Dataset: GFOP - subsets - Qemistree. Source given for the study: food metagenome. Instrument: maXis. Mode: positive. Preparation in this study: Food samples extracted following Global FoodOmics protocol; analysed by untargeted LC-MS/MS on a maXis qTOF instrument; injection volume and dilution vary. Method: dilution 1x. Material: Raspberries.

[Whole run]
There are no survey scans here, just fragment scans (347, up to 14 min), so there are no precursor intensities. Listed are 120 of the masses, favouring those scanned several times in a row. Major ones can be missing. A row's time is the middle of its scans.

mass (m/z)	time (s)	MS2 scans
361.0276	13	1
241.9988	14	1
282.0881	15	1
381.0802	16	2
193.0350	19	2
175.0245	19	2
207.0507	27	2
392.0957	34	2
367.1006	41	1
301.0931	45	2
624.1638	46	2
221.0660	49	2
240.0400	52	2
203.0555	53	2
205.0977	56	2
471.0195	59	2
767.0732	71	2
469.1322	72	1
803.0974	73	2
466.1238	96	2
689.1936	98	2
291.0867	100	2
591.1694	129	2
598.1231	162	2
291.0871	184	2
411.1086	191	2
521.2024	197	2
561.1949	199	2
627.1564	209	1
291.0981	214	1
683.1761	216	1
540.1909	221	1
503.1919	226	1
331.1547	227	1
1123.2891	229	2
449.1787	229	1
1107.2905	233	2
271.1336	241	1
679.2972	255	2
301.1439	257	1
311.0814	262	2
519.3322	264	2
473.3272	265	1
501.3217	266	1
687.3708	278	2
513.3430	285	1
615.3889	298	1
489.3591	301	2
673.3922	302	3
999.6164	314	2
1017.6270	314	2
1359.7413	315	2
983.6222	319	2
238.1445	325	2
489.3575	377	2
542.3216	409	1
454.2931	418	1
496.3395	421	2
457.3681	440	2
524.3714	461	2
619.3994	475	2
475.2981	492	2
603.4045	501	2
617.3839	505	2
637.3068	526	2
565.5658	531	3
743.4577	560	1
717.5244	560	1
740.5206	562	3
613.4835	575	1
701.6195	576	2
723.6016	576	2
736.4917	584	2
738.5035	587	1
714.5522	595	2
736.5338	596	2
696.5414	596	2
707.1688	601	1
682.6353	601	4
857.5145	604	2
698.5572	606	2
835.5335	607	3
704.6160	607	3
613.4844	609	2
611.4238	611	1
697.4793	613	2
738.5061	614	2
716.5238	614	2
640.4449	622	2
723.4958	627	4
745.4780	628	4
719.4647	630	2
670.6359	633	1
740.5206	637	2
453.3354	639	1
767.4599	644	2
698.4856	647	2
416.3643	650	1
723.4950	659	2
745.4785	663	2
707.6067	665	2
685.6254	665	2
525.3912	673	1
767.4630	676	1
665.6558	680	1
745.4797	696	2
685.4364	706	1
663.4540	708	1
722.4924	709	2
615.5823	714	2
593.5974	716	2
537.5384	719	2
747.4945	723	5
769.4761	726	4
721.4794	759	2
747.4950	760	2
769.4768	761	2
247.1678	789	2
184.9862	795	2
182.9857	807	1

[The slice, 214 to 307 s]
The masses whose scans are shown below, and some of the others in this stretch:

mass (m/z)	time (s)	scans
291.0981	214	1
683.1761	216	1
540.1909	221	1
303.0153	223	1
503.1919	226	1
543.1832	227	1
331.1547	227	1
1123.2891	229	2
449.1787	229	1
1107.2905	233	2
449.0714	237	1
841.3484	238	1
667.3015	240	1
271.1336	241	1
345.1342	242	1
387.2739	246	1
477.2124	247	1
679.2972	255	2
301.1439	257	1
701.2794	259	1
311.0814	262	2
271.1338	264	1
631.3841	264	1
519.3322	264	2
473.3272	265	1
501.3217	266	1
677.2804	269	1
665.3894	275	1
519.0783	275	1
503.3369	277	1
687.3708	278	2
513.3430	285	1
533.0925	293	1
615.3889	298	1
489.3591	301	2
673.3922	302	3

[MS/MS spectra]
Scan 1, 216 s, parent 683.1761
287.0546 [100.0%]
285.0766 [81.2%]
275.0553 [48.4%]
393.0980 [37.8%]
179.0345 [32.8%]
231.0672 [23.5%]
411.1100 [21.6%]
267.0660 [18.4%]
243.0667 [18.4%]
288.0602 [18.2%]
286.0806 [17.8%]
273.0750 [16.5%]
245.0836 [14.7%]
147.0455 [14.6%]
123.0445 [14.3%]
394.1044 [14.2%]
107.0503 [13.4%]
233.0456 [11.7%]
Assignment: Likely formula C37H30O13 ([M+H]+, ion C37H31O13+).
Candidates for C37H30O13 [M+H]+, with the chance of each: O=C(OC1Cc2c(O)cc(O)c(C3c4c(O)cc(O)cc4OC(c4ccc(O)cc4)C3O)c2OC1c1ccc(O)c(O)c1)c1ccc(O)cc1 (in silico), p=0.17; not listed, p=0.83
Peak formulas, by exact mass: 411.1100 C22H19O8+; 394.1044 C22H18O7+•; 393.0980 C22H17O7+; 287.0546 C15H11O6+; 285.0766 C16H13O5+; 275.0553 C14H11O6+; 267.0660 C16H11O4+; 243.0667 C14H11O4+; 233.0456 C12H9O5+; 231.0672 C13H11O4+; 179.0345 C9H7O4+; 147.0455 C9H7O2+; 123.0445 C7H7O2+; 107.0503 C7H7O+

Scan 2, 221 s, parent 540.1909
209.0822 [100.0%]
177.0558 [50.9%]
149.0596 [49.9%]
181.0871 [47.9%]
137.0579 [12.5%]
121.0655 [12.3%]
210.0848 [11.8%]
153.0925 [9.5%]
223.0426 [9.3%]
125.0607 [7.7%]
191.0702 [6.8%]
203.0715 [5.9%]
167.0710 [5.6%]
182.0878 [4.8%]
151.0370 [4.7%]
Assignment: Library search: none. No confident formula. Small ions: 153.0925 C9H13O2+, 125.0607 C7H9O2+, 121.0655 C8H9O+.

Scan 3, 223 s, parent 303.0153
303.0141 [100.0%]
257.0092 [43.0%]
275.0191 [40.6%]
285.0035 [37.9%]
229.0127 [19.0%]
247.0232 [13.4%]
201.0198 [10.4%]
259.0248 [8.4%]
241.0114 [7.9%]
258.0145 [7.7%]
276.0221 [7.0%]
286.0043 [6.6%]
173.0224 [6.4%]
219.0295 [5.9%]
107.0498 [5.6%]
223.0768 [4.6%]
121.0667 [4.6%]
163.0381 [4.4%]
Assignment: Putatively Ellagic acid (C14H6O8, [M+H]+): O=c1oc2c(O)c(O)cc3c(=O)oc4c(O)c(O)cc1c4c23.
Peak formulas, by exact mass: 303.0141 C14H7O8+ precursor; 275.0191 C13H7O7+ (loss of CO); 259.0248 C13H7O6+ (loss of CO2); 219.0295 C11H7O5+ (loss of C3O3)

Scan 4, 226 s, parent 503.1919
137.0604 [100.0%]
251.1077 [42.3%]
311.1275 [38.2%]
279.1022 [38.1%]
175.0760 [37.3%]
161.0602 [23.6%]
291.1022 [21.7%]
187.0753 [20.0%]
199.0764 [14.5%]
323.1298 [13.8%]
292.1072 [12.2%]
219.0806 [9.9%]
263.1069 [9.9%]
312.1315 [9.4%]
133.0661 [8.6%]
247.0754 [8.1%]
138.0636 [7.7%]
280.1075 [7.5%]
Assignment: Dehydrodiconiferyl alcohol 4-O-beta-D-glucopyranoside, C26H32O11, [M+H-H2O]+, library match (level 2). SMILES COc1cc(C2Oc3c(OC)cc(C=CCO)cc3C2CO)ccc1OC1OC(CO)C(O)C(O)C1O A positional isomer or stereoisomer could give the same spectrum.
Peak formulas, by exact mass: 323.1298 C20H19O4+; 311.1275 C19H19O4+; 291.1022 C19H15O3+; 279.1022 C18H15O3+; 263.1069 C18H15O2+; 251.1077 C17H15O2+; 247.0754 C17H11O2+; 219.0806 C16H11O+; 199.0764 C13H11O2+; 187.0753 C12H11O2+; 175.0760 C11H11O2+; 161.0602 C10H9O2+; 137.0604 C8H9O2+; 133.0661 C9H9O+

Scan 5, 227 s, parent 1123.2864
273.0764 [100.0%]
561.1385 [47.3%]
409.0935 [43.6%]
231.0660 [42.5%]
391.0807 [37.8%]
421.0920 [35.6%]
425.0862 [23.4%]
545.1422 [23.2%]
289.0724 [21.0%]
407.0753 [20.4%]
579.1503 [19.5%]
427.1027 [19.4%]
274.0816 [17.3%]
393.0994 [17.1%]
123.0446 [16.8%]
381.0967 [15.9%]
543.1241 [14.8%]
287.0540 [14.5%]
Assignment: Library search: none. No confident formula.

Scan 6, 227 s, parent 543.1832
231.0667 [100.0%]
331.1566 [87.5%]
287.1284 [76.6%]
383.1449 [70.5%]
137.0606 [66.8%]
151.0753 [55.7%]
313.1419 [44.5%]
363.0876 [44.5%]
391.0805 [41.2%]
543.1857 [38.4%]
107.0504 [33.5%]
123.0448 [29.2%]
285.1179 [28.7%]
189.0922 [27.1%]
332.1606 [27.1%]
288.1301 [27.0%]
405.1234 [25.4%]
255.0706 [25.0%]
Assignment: Likely formula C26H32O11 ([M+Na]+, ion C26H32NaO11+). A better scan would help confirm this.
Candidates for C26H32O11 [M+Na]+, with the chance of each: Dehydrodiconiferyl alcohol 4-O-beta-D-glucopyranoside, COc1cc(C2Oc3c(OC)cc(C=CCO)cc3C2CO)ccc1OC1OC(CO)C(O)C(O)C1O, p=0.24; Matairesinoside, COc1cc(CC2COC(=O)C2Cc2ccc(OC3OC(CO)C(O)C(O)C3O)c(OC)c2)ccc1O, p=0.10; Symplocosin, COc1cc(C2OCC3C(c4ccc(OC5OC(CO)C(O)C(O)C5O)c(OC)c4)OCC23)ccc1O, p=0.08; COCC=Cc1cc(O)c2c(c1)C(CO)C(c1ccc(OC3OC(CO)C(O)C(O)C3O)c(OC)c1)O2, p=0.03; not listed, p=0.55
Peak formulas, by exact mass: 543.1857 C26H32NaO11+ precursor; 363.0876 C19H16NaO6+; 331.1566 C19H23O5+; 313.1419 C17H22NaO4+; 287.1284 C17H19O4+; 285.1179 C10H21O9+; 255.0706 C8H15O9+; 231.0667 C13H11O4+; 189.0922 C12H13O2+; 151.0753 C9H11O2+; 137.0606 C8H9O2+; 123.0448 C7H7O2+; 107.0504 C7H7O+

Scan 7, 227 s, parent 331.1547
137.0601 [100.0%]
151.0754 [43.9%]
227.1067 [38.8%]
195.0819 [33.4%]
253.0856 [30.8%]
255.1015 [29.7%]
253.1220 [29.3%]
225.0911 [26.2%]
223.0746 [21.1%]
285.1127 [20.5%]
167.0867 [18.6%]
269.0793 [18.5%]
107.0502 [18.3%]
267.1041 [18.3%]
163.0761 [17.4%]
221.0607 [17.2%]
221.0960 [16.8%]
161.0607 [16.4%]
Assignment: The ion is C19H23O5+.
Peak formulas, by exact mass: 285.1127 C17H17O4+ (loss of C2H6O); 267.1041 C17H15O3+; 255.1015 C16H15O3+ (loss of C3H8O2); 253.1220 C17H17O2+ (loss of C2H6O3); 253.0856 C16H13O3+; 227.1067 C15H15O2+; 225.0911 C15H13O2+; 221.0960 C16H13O+; 195.0819 C14H11O+; 167.0867 C13H11+; 163.0761 C10H11O2+; 161.0607 C10H9O2+; 151.0754 C9H11O2+; 137.0601 C8H9O2+; 107.0502 C7H7O+

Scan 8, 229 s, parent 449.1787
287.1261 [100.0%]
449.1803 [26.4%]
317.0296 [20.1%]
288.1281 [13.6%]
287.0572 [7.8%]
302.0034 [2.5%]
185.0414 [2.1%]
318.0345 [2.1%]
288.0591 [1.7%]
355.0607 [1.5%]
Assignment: Likely formula C21H30O9 ([M+Na]+, ion C21H30NaO9+).
Peak formulas, by exact mass: 449.1803 C21H30NaO9+ precursor; 287.1261 C15H20NaO4+

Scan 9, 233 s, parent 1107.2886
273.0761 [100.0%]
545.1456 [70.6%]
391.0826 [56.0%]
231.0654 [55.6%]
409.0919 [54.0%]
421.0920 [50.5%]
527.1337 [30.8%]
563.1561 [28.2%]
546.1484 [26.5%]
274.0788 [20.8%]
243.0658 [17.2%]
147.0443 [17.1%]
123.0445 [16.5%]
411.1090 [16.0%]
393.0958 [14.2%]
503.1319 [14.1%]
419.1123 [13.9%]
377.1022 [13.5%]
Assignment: Likely formula C60H50O21 ([M+H]+, ion C60H51O21+).
Candidates for C60H50O21 [M+H]+, with the chance of each: Oc1ccc(C2Oc3c(c(O)cc(O)c3C3c4c(O)cc(O)c(C5c6c(O)cc(O)c(C7c8c(O)cc(O)cc8OC(c8ccc(O)cc8)C7O)c6OC(c6ccc(O)cc6)C5O)c4OC(c4ccc(O)cc4)C3O)C(O)C2O)cc1, p=0.41; Oc1ccc2c(c1)OC(c1ccc(O)c(O)c1)C(O)C2c1cc2c(cc1O)OC(c1ccc(O)c(O)c1)C(O)C2c1c(O)c(C2c3ccc(O)cc3OC(c3ccc(O)c(O)c3)C2O)c(O)c2c1OC(c1ccc(O)c(O)c1)C(O)C2, p=0.09; Oc1ccc(C2Oc3cc(O)cc(O)c3C(OC3c4c(O)cc(O)c(C5c6c(O)cc(O)c(C7c8c(O)cc(O)cc8OC(c8ccc(O)cc8)C7O)c6OC(c6ccc(O)cc6)C5O)c4OC(c4ccc(O)cc4)C3O)C2O)cc1 (in silico), p=0.04; not listed, p=0.46
Peak formulas, by exact mass: 503.1319 C35H19O4+; 421.0920 C23H17O8+; 419.1123 C24H19O7+; 411.1090 C22H19O8+; 409.0919 C22H17O8+; 391.0826 C22H15O7+; 377.1022 C22H17O6+; 273.0761 C15H13O5+; 243.0658 C14H11O4+; 231.0654 C13H11O4+; 147.0443 C9H7O2+; 123.0445 C7H7O2+

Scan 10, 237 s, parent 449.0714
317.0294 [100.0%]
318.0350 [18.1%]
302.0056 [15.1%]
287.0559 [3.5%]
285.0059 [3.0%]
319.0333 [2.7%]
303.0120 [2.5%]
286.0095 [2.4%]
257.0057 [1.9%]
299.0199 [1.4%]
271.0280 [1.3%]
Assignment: Tentatively COc1c(O)cc2c(=O)oc3c(O)c(OC4OCC(O)C(O)C4O)cc4c(=O)oc1c2c34 or a related isomer (C20H16O12, [M+H]+).
Candidates for C20H16O12 [M+H]+, with the chance of each: COc1c(O)cc2c(=O)oc3c(O)c(OC4OCC(O)C(O)C4O)cc4c(=O)oc1c2c34, p=0.25; not listed, p=0.75
Peak formulas, by exact mass: 317.0294 C15H9O8+

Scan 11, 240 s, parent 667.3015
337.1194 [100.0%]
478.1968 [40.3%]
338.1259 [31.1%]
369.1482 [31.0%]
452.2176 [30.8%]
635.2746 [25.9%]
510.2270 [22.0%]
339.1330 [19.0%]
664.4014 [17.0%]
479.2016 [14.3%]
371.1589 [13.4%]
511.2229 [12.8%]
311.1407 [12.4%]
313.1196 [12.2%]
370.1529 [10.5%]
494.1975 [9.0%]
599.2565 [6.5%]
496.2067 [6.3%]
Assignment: Likely formula C34H42N4O10 ([M+H]+, ion C34H43N4O10+).
Candidates for C34H42N4O10 [M+H]+, with the chance of each: COC(=O)C1C(=O)c2c([nH]c(CC3NC(=O)C(C)=C3CCO)c2C)C1c1[nH]c(CC2NC(=O)C(C(O)CO)=C2C)c(C)c1CCC(=O)O (in silico), p=0.16; not listed, p=0.84
Peak formulas, by exact mass: 635.2746 C33H39N4O9+ (loss of CH4O); 494.1975 C31H28NO5+; 371.1589 C15H23N4O7+; 338.1259 C16H20NO7+; 337.1194 C19H17N2O4+; 313.1196 C17H17N2O4+; 311.1407 C18H19N2O3+

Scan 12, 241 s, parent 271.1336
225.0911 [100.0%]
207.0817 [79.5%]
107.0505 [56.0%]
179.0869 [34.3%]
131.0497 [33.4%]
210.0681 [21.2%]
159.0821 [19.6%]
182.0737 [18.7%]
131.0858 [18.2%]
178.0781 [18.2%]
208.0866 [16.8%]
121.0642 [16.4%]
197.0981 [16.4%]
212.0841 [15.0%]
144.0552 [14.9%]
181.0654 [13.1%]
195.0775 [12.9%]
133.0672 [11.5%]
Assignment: The ion is C17H19O3+.
Peak formulas, by exact mass: 225.0911 C15H13O2+ (loss of C2H6O); 212.0841 C14H12O2+•; 210.0681 C14H10O2+•; 207.0817 C15H11O+; 182.0737 C13H10O+•; 181.0654 C13H9O+ (loss of C4H10O2); 179.0869 C14H11+ (loss of C3H8O3); 178.0781 C14H10+•; 159.0821 C11H11O+; 131.0858 C10H11+; 131.0497 C9H7O+; 107.0505 C7H7O+

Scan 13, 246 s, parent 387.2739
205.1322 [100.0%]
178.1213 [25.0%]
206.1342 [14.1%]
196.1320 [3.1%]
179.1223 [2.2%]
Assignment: The ion is C20H36N4NaO2+.
Peak formulas, by exact mass: 205.1322 C10H18N2NaO+; 178.1213 C9H17NNaO+

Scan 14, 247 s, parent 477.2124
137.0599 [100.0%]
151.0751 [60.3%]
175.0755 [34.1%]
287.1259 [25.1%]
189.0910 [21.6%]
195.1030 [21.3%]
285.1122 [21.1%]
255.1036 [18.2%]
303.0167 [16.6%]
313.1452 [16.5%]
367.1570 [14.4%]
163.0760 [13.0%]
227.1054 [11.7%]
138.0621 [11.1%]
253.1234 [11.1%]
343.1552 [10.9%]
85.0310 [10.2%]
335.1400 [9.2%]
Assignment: Likely formula C25H32O9 ([M+H]+, ion C25H33O9+).
Peak formulas, by exact mass: 367.1570 C22H23O5+; 343.1552 C20H23O5+; 313.1452 C19H21O4+; 285.1122 C17H17O4+; 255.1036 C16H15O3+; 253.1234 C17H17O2+; 195.1030 C11H15O3+; 189.0910 C12H13O2+; 175.0755 C11H11O2+; 163.0760 C10H11O2+; 151.0751 C9H11O2+; 137.0599 C8H9O2+

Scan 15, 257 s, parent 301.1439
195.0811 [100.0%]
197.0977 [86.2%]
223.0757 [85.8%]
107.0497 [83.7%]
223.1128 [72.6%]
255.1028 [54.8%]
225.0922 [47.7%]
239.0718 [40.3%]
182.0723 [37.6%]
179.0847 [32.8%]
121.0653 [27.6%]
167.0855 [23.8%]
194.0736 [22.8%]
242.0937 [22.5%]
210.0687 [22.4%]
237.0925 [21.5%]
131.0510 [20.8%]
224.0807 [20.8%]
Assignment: The ion is C18H21O4+.
Peak formulas, by exact mass: 255.1028 C16H15O3+ (loss of C2H6O); 242.0937 C15H14O3+•; 239.0718 C15H11O3+; 237.0925 C16H13O2+; 225.0922 C15H13O2+ (loss of C3H8O2); 223.1128 C16H15O+ (loss of C2H6O3); 223.0757 C15H11O2+; 210.0687 C14H10O2+•; 197.0977 C14H13O+; 195.0811 C14H11O+; 194.0736 C14H10O+•; 182.0723 C13H10O+•; 167.0855 C13H11+; 121.0653 C8H9O+; 107.0497 C7H7O+

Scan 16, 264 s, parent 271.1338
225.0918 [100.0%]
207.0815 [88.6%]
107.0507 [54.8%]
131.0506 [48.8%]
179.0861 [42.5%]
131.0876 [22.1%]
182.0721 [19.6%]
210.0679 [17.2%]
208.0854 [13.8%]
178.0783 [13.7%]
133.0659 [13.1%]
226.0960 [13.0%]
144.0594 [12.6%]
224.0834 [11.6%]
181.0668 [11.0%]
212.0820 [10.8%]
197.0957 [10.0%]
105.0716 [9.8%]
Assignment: Likely formula C17H18O3 ([M+H]+, ion C17H19O3+).
Peak formulas, by exact mass: 225.0918 C15H13O2+ (loss of C2H6O); 224.0834 C15H12O2+•; 210.0679 C14H10O2+•; 207.0815 C15H11O+; 197.0957 C14H13O+ (loss of C3H6O2); 179.0861 C14H11+ (loss of C3H8O3); 178.0783 C14H10+•; 133.0659 C9H9O+; 131.0506 C9H7O+

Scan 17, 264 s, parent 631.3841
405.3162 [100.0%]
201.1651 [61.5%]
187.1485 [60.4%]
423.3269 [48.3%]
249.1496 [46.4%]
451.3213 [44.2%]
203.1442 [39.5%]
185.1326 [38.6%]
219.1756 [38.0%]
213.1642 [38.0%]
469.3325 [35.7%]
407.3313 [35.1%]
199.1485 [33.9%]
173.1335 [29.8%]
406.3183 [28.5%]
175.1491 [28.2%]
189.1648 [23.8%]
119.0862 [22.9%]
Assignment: The ion is C36H55O9+.
Peak formulas, by exact mass: 469.3325 C30H45O4+; 451.3213 C30H43O3+; 423.3269 C29H43O2+; 407.3313 C29H43O+; 405.3162 C29H41O+; 249.1496 C15H21O3+; 219.1756 C15H23O+; 213.1642 C16H21+; 203.1442 C14H19O+; 201.1651 C15H21+; 199.1485 C15H19+; 189.1648 C14H21+; 187.1485 C14H19+; 185.1326 C14H17+; 175.1491 C13H19+; 173.1335 C13H17+; 119.0862 C9H11+

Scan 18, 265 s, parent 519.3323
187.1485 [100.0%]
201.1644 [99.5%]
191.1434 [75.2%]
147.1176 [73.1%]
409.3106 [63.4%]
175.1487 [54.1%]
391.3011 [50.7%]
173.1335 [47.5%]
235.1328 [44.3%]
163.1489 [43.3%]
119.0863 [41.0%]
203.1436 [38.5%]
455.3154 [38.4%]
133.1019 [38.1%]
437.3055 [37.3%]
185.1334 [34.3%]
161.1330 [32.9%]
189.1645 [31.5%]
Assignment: [M+H]+ of C30H46O7; probably CC1(C)CCC2(C(=O)O)CCC3(C)C(=CCC4C5(C)CC(O)C(O)C(C)(C(=O)O)C5CCC43C)C2C1O or a near isomer.
Peak formulas, by exact mass: 455.3154 C29H43O4+ (loss of CH2O2 + H2O); 437.3055 C29H41O3+; 409.3106 C28H41O2+; 391.3011 C28H39O+; 235.1328 C14H19O3+; 203.1436 C14H19O+; 201.1644 C15H21+; 191.1434 C13H19O+; 189.1645 C14H21+; 187.1485 C14H19+; 185.1334 C14H17+; 175.1487 C13H19+; 173.1335 C13H17+; 163.1489 C12H19+; 161.1330 C12H17+; 147.1176 C11H15+; 133.1019 C10H13+; 119.0863 C9H11+

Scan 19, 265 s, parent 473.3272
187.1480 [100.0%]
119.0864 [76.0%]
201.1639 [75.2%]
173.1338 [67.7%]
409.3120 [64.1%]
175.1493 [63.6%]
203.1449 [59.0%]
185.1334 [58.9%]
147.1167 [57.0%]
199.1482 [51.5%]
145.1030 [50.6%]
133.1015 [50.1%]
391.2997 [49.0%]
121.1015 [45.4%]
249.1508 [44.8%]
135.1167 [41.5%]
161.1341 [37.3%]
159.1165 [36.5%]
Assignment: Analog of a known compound (C=C(C)C1CCC2(C(=O)O)CCC3(C)C(CCC4C5(C)CCC(=O)C(C)(C)C5C(O)CC43C)C12); mass difference +1.9793, +O -CH2. 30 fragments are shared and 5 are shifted. That gives C29H44O5 ([M+H]+). The link is tentative.
Peak formulas, by exact mass: 409.3120 C28H41O2+ (loss of CH2O2 + H2O); 391.2997 C28H39O+; 203.1449 C14H19O+; 201.1639 C15H21+; 199.1482 C15H19+; 187.1480 C14H19+; 185.1334 C14H17+; 175.1493 C13H19+; 173.1338 C13H17+; 161.1341 C12H17+; 147.1167 C11H15+; 135.1167 C10H15+; 133.1015 C10H13+; 121.1015 C9H13+; 119.0864 C9H11+

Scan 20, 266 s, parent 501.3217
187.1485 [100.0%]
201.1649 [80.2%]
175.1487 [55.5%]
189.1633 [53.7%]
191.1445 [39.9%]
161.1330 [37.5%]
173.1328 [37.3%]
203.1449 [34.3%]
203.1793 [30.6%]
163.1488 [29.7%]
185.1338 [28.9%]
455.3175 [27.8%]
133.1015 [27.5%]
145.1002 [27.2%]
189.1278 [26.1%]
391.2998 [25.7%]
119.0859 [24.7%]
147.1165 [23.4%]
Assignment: Appears at about the same time as scan 18, and together they fit one molecule, C30H46O7, as [M+H]+ there and [M+H-H2O]+ here. That would make the ion C30H45O6+.
Peak formulas, by exact mass: 455.3175 C29H43O4+ (loss of CH2O2); 391.2998 C28H39O+; 203.1793 C15H23+; 203.1449 C14H19O+; 201.1649 C15H21+; 191.1445 C13H19O+; 189.1278 C13H17O+; 187.1485 C14H19+; 185.1338 C14H17+; 175.1487 C13H19+; 173.1328 C13H17+; 163.1488 C12H19+; 161.1330 C12H17+; 147.1165 C11H15+; 133.1015 C10H13+; 119.0859 C9H11+

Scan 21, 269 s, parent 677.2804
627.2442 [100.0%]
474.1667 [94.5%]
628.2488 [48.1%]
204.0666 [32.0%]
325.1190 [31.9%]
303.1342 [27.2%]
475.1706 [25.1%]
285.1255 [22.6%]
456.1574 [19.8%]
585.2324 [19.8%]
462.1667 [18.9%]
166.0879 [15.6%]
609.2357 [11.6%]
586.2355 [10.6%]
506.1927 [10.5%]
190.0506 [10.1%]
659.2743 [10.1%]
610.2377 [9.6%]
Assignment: Likely formula C35H40N4O10 ([M+H]+, ion C35H41N4O10+). Likely class: Tetrapyrroles and derivatives.
Candidates for C35H40N4O10 [M+H]+, with the chance of each: Ep-PxB-3, COC(=O)C1C(=O)c2c([nH]c(Cc3[nH]c(C=O)c(C)c3CCO)c2C)C1c1[nH]c(C=C2NC(=O)C(C(O)CO)=C2C)c(C)c1CCC(=O)O (in silico), p=0.11; not listed, p=0.89
Peak formulas, by exact mass: 659.2743 C35H39N4O9+ (loss of H2O); 627.2442 C34H35N4O8+; 609.2357 C34H33N4O7+; 586.2355 C33H34N2O8+•; 585.2324 C29H35N3O10+•; 506.1927 C27H28N3O7+; 474.1667 C26H24N3O6+; 462.1667 C25H24N3O6+; 456.1574 C26H22N3O5+; 325.1190 C18H17N2O4+; 303.1342 C16H19N2O4+; 285.1255 C16H17N2O3+; 204.0666 C11H10NO3+; 190.0506 C10H8NO3+; 166.0879 C9H12NO2+

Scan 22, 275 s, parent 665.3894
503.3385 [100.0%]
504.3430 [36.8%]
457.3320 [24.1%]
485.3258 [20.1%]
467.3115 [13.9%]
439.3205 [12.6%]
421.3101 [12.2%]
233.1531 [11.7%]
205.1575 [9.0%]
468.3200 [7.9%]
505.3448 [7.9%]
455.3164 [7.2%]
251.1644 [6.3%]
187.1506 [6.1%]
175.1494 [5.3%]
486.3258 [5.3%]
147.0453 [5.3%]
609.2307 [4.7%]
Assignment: Likely formula C36H56O11 ([M+H]+, ion C36H57O11+). Likely class: Prenol lipids.
Peak formulas, by exact mass: 503.3385 C30H47O6+; 485.3258 C30H45O5+; 457.3320 C29H45O4+; 455.3164 C29H43O4+; 439.3205 C29H43O3+; 421.3101 C29H41O2+; 251.1644 C15H23O3+; 175.1494 C13H19+; 147.0453 C9H7O2+

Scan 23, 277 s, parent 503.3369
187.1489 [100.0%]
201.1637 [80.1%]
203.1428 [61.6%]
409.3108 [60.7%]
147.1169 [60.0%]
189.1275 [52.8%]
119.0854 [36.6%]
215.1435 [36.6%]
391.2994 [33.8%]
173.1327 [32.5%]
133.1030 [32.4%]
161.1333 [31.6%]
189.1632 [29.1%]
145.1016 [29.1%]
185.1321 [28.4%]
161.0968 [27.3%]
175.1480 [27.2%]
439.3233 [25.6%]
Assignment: Likely formula C30H46O6 ([M+H]+, ion C30H47O6+).
Peak formulas, by exact mass: 439.3233 C29H43O3+ (loss of CH2O2 + H2O); 409.3108 C28H41O2+ (loss of C2H6O4); 391.2994 C28H39O+; 215.1435 C15H19O+; 203.1428 C14H19O+; 201.1637 C15H21+; 189.1275 C13H17O+; 187.1489 C14H19+; 175.1480 C13H19+; 173.1327 C13H17+; 161.1333 C12H17+; 161.0968 C11H13O+; 147.1169 C11H15+; 145.1016 C11H13+; 119.0854 C9H11+

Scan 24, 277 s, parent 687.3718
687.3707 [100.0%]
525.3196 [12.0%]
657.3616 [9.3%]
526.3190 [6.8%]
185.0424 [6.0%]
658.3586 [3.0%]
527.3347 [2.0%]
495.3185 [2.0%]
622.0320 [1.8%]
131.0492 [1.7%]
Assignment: Comes out with scan 22, and together they fit one molecule, C36H56O11, as [M+H]+ there and [M+Na]+ here. That would make the ion C36H56NaO11+.
Peak formulas, by exact mass: 687.3707 C36H56NaO11+ precursor; 657.3616 C35H54NaO10+ (loss of CH2O); 527.3347 C30H48NaO6+; 526.3190 C28H46O9+•; 525.3196 C30H46NaO6+; 495.3185 C24H47O10+; 185.0424 C6H10NaO5+; 131.0492 C9H7O+

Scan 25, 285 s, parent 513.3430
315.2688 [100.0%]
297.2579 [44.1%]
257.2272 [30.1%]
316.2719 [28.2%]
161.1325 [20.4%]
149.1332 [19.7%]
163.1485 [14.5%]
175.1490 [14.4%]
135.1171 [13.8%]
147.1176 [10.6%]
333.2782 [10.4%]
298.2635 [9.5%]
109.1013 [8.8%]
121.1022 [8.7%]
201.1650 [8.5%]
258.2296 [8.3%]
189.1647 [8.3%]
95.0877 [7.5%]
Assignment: Likely formula C28H48O8 ([M+H]+, ion C28H49O8+).
Candidates for C28H48O8 [M+H]+, with the chance of each: CC1(COC2OC(CO)C(O)C(O)C2O)C(O)CCC2(C)C1CCC1(C)C2CCC2C(O)CCC21C, p=0.36; not listed, p=0.64
Peak formulas, by exact mass: 333.2782 C22H37O2+; 315.2688 C22H35O+; 257.2272 C19H29+; 201.1650 C15H21+; 189.1647 C14H21+; 175.1490 C13H19+; 163.1485 C12H19+; 161.1325 C12H17+; 149.1332 C11H17+; 147.1176 C11H15+; 135.1171 C10H15+; 121.1022 C9H13+; 109.1013 C8H13+

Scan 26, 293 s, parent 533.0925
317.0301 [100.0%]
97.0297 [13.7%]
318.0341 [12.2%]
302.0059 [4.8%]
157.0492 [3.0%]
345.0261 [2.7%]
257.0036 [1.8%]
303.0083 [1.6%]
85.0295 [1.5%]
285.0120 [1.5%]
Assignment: Likely formula C24H20O14 ([M+H]+, ion C24H21O14+). Likely class: Tannins.
Candidates for C24H20O14 [M+H]+, with the chance of each: COc1c(O)cc2c(=O)oc3c(O)c(OC4OCC(OC(C)=O)C(OC(C)=O)C4O)cc4c(=O)oc1c2c34 (in silico), p=0.12; COc1cc2c(=O)oc3c(OC4OCC(OC(C)=O)C(OC(C)=O)C4O)c(O)cc4c(=O)oc(c1O)c2c34 (in silico), p=0.05; COc1c(OC2OCC(OC(C)=O)C(OC(C)=O)C2O)cc2c(=O)oc3c(O)c(O)cc4c(=O)oc1c2c34 (in silico), p=0.04; not listed, p=0.79
Peak formulas, by exact mass: 317.0301 C15H9O8+; 97.0297 C5H5O2+

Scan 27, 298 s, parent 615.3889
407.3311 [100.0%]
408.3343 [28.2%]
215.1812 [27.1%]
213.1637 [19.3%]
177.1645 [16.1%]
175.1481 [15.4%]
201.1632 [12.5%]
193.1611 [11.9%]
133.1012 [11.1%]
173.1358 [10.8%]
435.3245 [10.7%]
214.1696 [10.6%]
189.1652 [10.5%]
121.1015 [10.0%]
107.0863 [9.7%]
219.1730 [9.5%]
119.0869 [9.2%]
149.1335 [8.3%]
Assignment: The ion is C36H55O8+.
Peak formulas, by exact mass: 407.3311 C29H43O+; 215.1812 C16H23+; 213.1637 C16H21+; 189.1652 C14H21+; 177.1645 C13H21+; 175.1481 C13H19+; 149.1335 C11H17+; 133.1012 C10H13+; 121.1015 C9H13+; 119.0869 C9H11+; 107.0863 C8H11+

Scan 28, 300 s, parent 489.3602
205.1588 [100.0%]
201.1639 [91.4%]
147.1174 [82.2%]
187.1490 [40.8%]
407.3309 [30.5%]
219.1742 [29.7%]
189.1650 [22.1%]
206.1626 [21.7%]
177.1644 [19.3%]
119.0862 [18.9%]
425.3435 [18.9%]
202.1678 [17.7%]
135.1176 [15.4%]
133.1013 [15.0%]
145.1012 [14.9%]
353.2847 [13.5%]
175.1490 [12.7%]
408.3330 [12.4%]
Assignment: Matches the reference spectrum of euscaphic acid. Formula C30H48O5, ion [M+H]+, structure CC1CCC2(C(=O)O)CCC3(C)C(=CCC4C5(C)CC(O)C(O)C(C)(C)C5CCC43C)C2C1(C)O. Alternative with the same formula: arjunic acid (CC1(C)CCC2(C(=O)O)CCC3(C)C(=CCC4C5(C)CC(O)C(O)C(C)(C)C5CCC43C)C2C1O).
Peak formulas, by exact mass: 425.3435 C29H45O2+ (loss of CH2O2 + H2O); 407.3309 C29H43O+; 219.1742 C15H23O+; 205.1588 C14H21O+; 201.1639 C15H21+; 189.1650 C14H21+; 187.1490 C14H19+; 177.1644 C13H21+; 175.1490 C13H19+; 147.1174 C11H15+; 145.1012 C11H13+; 135.1176 C10H15+; 133.1013 C10H13+; 119.0862 C9H11+

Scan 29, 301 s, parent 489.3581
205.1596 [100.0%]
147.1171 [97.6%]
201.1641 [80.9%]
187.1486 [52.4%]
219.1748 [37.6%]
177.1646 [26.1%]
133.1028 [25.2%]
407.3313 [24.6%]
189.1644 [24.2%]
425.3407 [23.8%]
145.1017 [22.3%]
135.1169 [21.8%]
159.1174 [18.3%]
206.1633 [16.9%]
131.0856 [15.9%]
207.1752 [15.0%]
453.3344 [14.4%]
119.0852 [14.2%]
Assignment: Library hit: euscaphic acid; C30H48O5; [M+H]+; CC1CCC2(C(=O)O)CCC3(C)C(=CCC4C5(C)CC(O)C(O)C(C)(C)C5CCC43C)C2C1(C)O. The spectrum does not separate it from arjunic acid (CC1(C)CCC2(C(=O)O)CCC3(C)C(=CCC4C5(C)CC(O)C(O)C(C)(C)C5CCC43C)C2C1O).
Peak formulas, by exact mass: 425.3407 C29H45O2+ (loss of CH2O2 + H2O); 407.3313 C29H43O+; 219.1748 C15H23O+; 207.1752 C14H23O+; 205.1596 C14H21O+; 201.1641 C15H21+; 189.1644 C14H21+; 187.1486 C14H19+; 177.1646 C13H21+; 159.1174 C12H15+; 147.1171 C11H15+; 145.1017 C11H13+; 135.1169 C10H15+; 131.0856 C10H11+; 119.0852 C9H11+

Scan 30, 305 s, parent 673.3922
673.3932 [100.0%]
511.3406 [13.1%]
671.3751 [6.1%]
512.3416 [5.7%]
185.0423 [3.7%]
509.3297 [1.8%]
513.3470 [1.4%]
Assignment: Likely formula C36H58O10 ([M+Na]+, ion C36H58NaO10+). Likely class: Prenol lipids.
Candidates for C36H58O10 [M+Na]+, with the chance of each: Pedunculoside, CC1CCC2(C(=O)OC3OC(CO)C(O)C(O)C3O)CCC3(C)C(=CCC4C5(C)CCC(O)C(C)(CO)C5CCC43C)C2C1(C)O, p=0.11; Rosamultin, CC1CCC2(C(=O)OC3OC(CO)C(O)C(O)C3O)CCC3(C)C(=CCC4C5(C)CC(O)C(O)C(C)(C)C5CCC43C)C2C1(C)O, p=0.06; CC1C(CO)CCC2(C(=O)OC3OC(CO)C(O)C(O)C3O)CCC3(C)C(=CCC4C5(C)CC(O)C(O)C(C)(C)C5CCC43C)C12, p=0.05; CC1(C)CCC2(C(=O)OC3OC(CO)C(O)C(O)C3O)CCC3(C)C(=CCC4C5(C)CCC(O)C(C)(CO)C5CCC43C)C2C1O, p=0.04; not listed, p=0.74
Peak formulas, by exact mass: 673.3932 C36H58NaO10+ precursor; 511.3406 C30H48NaO5+; 185.0423 C6H10NaO5+

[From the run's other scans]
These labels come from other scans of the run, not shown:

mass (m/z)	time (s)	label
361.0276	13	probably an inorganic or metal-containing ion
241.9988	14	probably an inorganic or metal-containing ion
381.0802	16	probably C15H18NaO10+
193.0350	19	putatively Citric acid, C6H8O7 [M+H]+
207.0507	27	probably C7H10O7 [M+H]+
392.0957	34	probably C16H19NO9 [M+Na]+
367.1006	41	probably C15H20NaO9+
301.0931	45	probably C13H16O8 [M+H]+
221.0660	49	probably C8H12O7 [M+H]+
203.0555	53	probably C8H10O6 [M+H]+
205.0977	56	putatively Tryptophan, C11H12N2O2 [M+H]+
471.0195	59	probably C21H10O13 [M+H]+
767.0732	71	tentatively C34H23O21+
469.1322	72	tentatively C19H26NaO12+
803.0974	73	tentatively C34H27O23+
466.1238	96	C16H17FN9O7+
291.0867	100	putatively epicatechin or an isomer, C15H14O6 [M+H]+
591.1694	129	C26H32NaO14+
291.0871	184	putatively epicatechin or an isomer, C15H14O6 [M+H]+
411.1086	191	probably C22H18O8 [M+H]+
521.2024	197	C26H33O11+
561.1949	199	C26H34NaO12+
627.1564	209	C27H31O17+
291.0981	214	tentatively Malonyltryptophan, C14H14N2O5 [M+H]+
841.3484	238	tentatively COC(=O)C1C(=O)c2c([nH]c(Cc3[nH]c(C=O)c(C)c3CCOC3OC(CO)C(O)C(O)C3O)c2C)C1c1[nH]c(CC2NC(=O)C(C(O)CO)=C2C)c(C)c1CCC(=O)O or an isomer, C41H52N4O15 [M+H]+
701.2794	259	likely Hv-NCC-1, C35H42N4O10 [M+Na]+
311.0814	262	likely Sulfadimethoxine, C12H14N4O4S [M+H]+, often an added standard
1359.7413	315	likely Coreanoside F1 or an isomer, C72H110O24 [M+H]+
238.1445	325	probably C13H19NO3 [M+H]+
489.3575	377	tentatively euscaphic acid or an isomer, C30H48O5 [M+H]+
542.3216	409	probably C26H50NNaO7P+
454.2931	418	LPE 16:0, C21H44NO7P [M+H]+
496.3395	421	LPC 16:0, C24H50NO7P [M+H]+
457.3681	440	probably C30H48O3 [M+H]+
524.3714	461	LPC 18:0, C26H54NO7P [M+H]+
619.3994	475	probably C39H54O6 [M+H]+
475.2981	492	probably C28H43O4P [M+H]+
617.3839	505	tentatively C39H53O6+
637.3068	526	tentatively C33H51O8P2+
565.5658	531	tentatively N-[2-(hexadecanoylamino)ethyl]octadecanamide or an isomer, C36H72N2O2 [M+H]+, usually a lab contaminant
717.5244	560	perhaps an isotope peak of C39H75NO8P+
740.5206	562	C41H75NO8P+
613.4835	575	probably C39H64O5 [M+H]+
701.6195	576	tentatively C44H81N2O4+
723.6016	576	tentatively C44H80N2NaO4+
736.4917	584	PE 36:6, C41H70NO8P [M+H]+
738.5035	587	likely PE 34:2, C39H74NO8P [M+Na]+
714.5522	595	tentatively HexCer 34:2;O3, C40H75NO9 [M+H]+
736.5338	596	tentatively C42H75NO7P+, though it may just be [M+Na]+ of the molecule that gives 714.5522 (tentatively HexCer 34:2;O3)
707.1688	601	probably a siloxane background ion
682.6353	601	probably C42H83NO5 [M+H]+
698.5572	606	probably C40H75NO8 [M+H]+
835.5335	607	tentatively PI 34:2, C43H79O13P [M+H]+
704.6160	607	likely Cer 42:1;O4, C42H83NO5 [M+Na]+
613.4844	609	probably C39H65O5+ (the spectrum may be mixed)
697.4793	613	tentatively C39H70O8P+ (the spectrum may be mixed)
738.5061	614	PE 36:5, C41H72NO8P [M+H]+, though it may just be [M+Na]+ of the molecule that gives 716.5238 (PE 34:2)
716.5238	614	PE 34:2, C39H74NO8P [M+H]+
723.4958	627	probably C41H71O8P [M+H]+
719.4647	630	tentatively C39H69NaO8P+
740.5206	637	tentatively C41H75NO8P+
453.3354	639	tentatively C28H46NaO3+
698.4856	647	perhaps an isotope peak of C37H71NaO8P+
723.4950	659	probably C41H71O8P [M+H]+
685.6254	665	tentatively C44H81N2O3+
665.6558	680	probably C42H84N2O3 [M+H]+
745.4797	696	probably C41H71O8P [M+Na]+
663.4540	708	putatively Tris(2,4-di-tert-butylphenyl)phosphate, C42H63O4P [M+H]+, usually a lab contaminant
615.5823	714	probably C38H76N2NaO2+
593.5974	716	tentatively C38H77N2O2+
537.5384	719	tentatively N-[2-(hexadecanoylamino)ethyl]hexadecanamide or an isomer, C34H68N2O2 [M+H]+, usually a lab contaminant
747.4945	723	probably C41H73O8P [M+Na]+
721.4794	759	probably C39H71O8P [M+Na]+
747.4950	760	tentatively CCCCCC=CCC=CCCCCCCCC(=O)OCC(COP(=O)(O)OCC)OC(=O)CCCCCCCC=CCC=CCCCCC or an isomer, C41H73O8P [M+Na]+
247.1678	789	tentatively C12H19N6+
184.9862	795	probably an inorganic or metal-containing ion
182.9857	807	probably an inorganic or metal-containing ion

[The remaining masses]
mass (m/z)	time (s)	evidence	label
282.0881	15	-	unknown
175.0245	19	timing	probably [M+H-H2O]+ of the molecule that gives 193.0350 (putatively Citric acid)
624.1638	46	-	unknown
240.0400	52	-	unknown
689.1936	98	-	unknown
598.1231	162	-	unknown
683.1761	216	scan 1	probably C37H30O13 [M+H]+
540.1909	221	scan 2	unknown
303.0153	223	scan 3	putatively Ellagic acid, C14H6O8 [M+H]+
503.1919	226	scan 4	putatively Dehydrodiconiferyl alcohol 4-O-beta-D-glucopyranoside or an isomer, C26H32O11 [M+H-H2O]+
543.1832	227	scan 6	probably C26H32O11 [M+Na]+
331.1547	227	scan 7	C19H23O5+
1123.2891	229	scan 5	unknown
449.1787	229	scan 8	probably C21H30O9 [M+Na]+
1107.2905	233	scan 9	probably C60H50O21 [M+H]+
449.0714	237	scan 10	tentatively COc1c(O)cc2c(=O)oc3c(O)c(OC4OCC(O)C(O)C4O)cc4c(=O)oc1c2c34 or an isomer, C20H16O12 [M+H]+
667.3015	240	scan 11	probably C34H42N4O10 [M+H]+
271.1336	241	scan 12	C17H19O3+
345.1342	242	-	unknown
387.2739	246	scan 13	C20H36N4NaO2+
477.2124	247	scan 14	probably C25H32O9 [M+H]+
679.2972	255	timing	probably [M+H]+ of the molecule that gives 701.2794 (likely Hv-NCC-1)
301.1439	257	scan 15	C18H21O4+
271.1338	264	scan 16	probably C17H18O3 [M+H]+
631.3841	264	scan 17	C36H55O9+
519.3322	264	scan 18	likely CC1(C)CCC2(C(=O)O)CCC3(C)C(=CCC4C5(C)CC(O)C(O)C(C)(C(=O)O)C5CCC43C)C2C1O or an isomer, C30H46O7 [M+H]+
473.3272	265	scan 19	probably C29H44O5 [M+H]+
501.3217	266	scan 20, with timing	probably [M+H-H2O]+ of the molecule that gives 519.3322 (C30H46O7)
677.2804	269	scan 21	probably C35H40N4O10 [M+H]+
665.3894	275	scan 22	probably C36H56O11 [M+H]+
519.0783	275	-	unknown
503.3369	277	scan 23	probably C30H46O6 [M+H]+
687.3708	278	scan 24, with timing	probably [M+Na]+ of the molecule that gives 665.3894 (C36H56O11)
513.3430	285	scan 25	probably C28H48O8 [M+H]+
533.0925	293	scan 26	probably C24H20O14 [M+H]+
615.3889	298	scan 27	C36H55O8+
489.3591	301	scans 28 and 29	putatively euscaphic acid or an isomer, C30H48O5 [M+H]+
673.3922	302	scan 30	probably C36H58O10 [M+Na]+
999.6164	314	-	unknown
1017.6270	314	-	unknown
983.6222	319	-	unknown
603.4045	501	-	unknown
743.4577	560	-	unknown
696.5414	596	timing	probably [M+H-H2O]+ of the molecule that gives 714.5522 (tentatively HexCer 34:2;O3)
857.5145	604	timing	probably [M+Na]+ of the molecule that gives 835.5335 (tentatively PI 34:2)
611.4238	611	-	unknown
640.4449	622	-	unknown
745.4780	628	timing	probably [M+Na]+ of the molecule that gives 723.4958 (C41H71O8P)
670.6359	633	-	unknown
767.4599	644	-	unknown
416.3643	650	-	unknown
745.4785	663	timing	probably [M+Na]+ of the molecule that gives 723.4950 (C41H71O8P)
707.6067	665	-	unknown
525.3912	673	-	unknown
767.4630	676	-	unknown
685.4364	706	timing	probably [M+Na]+ of the molecule that gives 663.4540 (putatively Tris(2,4-di-tert-butylphenyl)phosphate), usually a lab contaminant
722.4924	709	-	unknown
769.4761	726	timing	probably [M+2Na-H]+ of the molecule that gives 747.4945 (C41H73O8P)
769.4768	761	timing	probably [M+2Na-H]+ of the molecule that gives 747.4950 (C41H73O8P)

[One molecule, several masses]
- At 19 s, 2 masses probably come from one molecule, putatively Citric acid (C6H8O7): 193.0350 [M+H]+ and 175.0245 [M+H-H2O]+.
- At 259 s, 2 masses probably come from one molecule, likely Hv-NCC-1 (C35H42N4O10): 701.2794 [M+Na]+ and 679.2972 [M+H]+.
- At 264 s, 2 masses probably come from one molecule, likely CC1(C)CCC2(C(=O)O)CCC3(C)C(=CCC4C5(C)CC(O)C(O)C(C)(C(=O)O)C5CCC43C)C2C1O or an isomer (C30H46O7): 519.3322 [M+H]+ and 501.3217 [M+H-H2O]+.
- At 275 s, 2 masses probably come from one molecule, C36H56O11: 665.3894 [M+H]+ and 687.3708 [M+Na]+.
- At 595 s, 2 masses probably come from one molecule, tentatively HexCer 34:2;O3 (C40H75NO9): 714.5522 [M+H]+ and 696.5414 [M+H-H2O]+.
- At 607 s, 2 masses probably come from one molecule, tentatively PI 34:2 (C43H79O13P): 835.5335 [M+H]+ and 857.5145 [M+Na]+.
- At 627 s, 2 masses probably come from one molecule, C41H71O8P: 723.4958 [M+H]+ and 745.4780 [M+Na]+.
- At 659 s, 2 masses probably come from one molecule, C41H71O8P: 723.4950 [M+H]+ and 745.4785 [M+Na]+.
- At 708 s, 2 masses probably come from one molecule, putatively Tris(2,4-di-tert-butylphenyl)phosphate (C42H63O4P), usually a lab contaminant: 663.4540 [M+H]+ and 685.4364 [M+Na]+.
- At 723 s, 2 masses probably come from one molecule, C41H73O8P: 747.4945 [M+Na]+ and 769.4761 [M+2Na-H]+.
- At 760 s, 2 masses probably come from one molecule, tentatively CCCCCC=CCC=CCCCCCCCC(=O)OCC(COP(=O)(O)OCC)OC(=O)CCCCCCCC=CCC=CCCCCC or an isomer (C41H73O8P): 747.4950 [M+Na]+ and 769.4768 [M+2Na-H]+.